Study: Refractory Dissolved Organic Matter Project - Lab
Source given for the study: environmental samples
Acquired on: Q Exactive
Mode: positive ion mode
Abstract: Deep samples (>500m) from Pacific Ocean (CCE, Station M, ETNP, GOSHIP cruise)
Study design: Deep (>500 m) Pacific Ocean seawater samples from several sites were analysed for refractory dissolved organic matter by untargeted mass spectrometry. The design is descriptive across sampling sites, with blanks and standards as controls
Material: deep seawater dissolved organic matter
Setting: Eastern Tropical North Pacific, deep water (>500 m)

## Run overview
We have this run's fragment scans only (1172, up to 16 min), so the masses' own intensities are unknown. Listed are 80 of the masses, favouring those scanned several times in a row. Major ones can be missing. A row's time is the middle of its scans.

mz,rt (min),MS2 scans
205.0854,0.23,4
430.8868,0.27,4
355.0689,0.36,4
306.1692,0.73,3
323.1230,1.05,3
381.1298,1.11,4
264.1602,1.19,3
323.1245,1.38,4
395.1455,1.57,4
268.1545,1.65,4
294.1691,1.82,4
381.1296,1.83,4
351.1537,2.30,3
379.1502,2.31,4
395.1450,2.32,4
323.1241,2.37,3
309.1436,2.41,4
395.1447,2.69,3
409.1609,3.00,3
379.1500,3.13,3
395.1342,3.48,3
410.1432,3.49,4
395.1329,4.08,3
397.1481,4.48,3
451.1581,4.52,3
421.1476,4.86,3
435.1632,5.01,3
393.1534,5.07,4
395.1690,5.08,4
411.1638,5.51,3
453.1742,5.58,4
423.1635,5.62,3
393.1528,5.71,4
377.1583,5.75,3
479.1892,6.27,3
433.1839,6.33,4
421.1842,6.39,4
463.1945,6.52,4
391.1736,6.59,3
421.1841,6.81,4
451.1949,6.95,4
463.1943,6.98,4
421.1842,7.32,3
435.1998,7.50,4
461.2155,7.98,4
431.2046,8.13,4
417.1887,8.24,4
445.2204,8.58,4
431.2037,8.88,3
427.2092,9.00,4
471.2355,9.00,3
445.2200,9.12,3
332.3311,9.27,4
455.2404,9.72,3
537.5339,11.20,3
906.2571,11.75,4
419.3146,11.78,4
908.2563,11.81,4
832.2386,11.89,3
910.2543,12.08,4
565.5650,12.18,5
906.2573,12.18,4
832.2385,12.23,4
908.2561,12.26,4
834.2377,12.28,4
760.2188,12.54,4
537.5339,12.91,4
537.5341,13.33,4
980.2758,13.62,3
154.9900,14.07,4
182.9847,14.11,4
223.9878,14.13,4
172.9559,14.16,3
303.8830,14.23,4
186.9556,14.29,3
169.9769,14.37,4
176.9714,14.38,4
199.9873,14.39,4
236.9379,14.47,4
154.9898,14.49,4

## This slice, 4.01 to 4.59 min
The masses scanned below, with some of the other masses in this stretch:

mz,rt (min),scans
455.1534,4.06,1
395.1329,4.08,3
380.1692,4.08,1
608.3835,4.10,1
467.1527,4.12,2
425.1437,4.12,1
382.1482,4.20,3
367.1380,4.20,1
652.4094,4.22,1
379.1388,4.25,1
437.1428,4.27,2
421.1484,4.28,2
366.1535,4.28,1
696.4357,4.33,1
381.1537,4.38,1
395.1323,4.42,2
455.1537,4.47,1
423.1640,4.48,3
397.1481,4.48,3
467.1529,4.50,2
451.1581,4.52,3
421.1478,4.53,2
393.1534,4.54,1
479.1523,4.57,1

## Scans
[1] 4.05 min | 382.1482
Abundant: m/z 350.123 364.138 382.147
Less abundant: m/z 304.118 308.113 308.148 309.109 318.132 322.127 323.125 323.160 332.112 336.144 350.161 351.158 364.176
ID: Ion formula probably C18H24NO8+. This scan alone may not settle the call. Confidence 0.70.
Peak formulas, by exact mass:
  308.113: C15H18NO6+
  308.148: C16H22NO5+
  318.132: C17H20NO5+
  322.127: C16H20NO6+
  332.112: C17H18NO6+
  336.144: C17H22NO6+
  350.123: C17H20NO7+
  364.138: C18H22NO7+
  382.147: C18H24NO8+ (precursor)

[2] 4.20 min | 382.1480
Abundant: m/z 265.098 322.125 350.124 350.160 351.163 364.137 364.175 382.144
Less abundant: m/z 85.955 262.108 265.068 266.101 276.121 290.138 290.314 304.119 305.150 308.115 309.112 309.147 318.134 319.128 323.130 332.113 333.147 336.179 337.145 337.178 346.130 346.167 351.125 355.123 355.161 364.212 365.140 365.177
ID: Ion formula probably C18H24NO8+. This scan alone may not settle the call.

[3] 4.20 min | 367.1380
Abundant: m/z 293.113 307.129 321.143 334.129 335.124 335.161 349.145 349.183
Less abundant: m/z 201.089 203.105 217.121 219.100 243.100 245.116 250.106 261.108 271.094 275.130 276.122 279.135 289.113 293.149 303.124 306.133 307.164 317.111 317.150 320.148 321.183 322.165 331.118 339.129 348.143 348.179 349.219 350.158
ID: Likely calcium adduct ion: CaC13H26N3O5Na+. Confidence 0.56.

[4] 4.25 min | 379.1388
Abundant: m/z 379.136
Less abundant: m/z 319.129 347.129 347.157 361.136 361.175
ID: Ion formula C19H23O8+; adduct and structure open. This scan alone may not settle the call.

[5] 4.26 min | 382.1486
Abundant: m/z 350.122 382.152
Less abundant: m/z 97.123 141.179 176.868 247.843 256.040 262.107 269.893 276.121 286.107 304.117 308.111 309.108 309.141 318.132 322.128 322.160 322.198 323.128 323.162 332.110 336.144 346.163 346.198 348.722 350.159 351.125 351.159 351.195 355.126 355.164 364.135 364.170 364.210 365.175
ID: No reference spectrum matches. Formula: undetermined. Losses from the precursor: CH4O to 350.122, CH2O2 to 336.144, C2H4O2 to 322.128, CH2O2 + H2O to 318.132.

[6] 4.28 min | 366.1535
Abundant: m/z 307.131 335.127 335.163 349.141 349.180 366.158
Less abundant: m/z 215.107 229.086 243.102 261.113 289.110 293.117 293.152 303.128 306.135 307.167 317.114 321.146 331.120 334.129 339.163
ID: Ion formula probably C18H24NO7+. This scan alone may not settle the call.

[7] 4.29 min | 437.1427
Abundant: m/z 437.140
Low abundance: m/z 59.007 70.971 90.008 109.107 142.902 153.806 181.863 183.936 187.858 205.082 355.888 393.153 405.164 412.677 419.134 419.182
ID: Ion formula probably C21H25O10+. This scan alone may not settle the call.

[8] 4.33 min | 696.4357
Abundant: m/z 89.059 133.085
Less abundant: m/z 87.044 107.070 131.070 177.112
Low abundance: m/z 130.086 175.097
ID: [M+NH4]+ of C30H62O16, probably HO-PEG15-OH, OCCOCCOCCOCCOCCOCCOCCOCCOCCOCCOCCOCCOCCOCCOCCO. Confidence 0.89.
Peak formulas, by exact mass:
  87.044: C4H7O2+
  89.059: C4H9O2+ from *CCOCCO
  107.070: C4H11O3+ from *OCCOCCO
  131.070: C6H11O3+
  133.085: C6H13O3+ from *CCOCCOCCO
  177.112: C8H17O4+ from *CCOCCOCCOCCO
Chance of each structure for C30H62O16 [M+NH4]+:
  HO-PEG15-OH, OCCOCCOCCOCCOCCOCCOCCOCCOCCOCCOCCOCCOCCOCCOCCO: 89%
  none of these: 11%

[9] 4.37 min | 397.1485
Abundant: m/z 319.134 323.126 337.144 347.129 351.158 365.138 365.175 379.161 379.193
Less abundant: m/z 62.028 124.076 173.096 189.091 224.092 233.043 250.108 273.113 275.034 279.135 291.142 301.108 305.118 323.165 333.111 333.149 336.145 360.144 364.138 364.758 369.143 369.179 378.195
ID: Ion formula probably C19H25O9+. This scan alone may not settle the call.

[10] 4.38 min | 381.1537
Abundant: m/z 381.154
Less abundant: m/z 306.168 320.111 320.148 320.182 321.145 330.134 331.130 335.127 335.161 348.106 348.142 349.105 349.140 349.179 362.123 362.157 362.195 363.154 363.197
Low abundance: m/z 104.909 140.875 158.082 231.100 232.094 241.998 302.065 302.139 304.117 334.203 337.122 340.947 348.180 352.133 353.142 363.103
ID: Ion formula C19H25O8+; adduct and structure open. This scan alone may not settle the call.

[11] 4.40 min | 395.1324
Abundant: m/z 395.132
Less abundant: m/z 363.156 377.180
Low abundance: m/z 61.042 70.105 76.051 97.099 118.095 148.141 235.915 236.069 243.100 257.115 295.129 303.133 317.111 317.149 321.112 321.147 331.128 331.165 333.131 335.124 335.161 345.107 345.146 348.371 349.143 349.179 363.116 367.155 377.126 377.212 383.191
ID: Ion formula probably C19H23O9+. This scan alone may not settle the call.

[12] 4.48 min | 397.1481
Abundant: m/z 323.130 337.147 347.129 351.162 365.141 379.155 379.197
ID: Ion formula probably C19H25O9+. This scan alone may not settle the call.

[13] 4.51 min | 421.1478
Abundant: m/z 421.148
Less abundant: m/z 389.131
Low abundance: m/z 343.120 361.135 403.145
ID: Ion formula C21H25O9+; adduct and structure open. This scan alone may not settle the call.

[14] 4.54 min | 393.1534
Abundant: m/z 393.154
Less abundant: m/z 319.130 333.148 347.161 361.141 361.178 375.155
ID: Ion formula C20H25O8+; adduct and structure open. This scan alone may not settle the call.

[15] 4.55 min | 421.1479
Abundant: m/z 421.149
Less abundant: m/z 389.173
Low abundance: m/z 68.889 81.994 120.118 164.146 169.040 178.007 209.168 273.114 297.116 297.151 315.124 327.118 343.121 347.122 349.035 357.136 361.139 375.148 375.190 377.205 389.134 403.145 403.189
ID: Ion formula probably C21H25O9+. This scan alone may not settle the call.

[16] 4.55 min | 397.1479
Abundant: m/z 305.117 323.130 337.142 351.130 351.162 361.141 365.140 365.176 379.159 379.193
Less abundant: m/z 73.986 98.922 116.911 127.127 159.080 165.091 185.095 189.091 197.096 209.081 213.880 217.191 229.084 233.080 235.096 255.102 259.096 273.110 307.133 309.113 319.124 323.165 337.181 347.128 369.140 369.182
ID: Ion formula probably C19H25O9+. This scan alone may not settle the call.

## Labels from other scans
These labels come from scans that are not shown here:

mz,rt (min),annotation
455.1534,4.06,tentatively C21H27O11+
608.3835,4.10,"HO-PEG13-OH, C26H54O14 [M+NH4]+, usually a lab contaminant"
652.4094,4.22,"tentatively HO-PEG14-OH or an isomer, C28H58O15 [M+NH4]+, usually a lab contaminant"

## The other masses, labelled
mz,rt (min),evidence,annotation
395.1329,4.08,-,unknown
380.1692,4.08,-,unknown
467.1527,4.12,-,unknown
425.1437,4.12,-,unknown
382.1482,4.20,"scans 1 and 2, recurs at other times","tentatively C18H24NO8+ (perhaps background, or a peak's tail)"
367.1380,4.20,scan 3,probably a calcium adduct ion
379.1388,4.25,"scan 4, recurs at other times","probably C19H23O8+ (perhaps background, or a peak's tail)"
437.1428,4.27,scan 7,tentatively C21H25O10+
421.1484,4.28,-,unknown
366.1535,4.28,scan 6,tentatively C18H24NO7+
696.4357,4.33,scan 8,"likely HO-PEG15-OH, C30H62O16 [M+NH4]+, usually a lab contaminant"
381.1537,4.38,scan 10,probably C19H25O8+
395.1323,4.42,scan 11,tentatively C19H23O9+
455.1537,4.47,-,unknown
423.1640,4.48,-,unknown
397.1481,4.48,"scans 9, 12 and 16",tentatively C19H25O9+
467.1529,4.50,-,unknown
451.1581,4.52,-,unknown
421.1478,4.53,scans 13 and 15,probably C21H25O9+
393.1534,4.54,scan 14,probably C20H25O8+
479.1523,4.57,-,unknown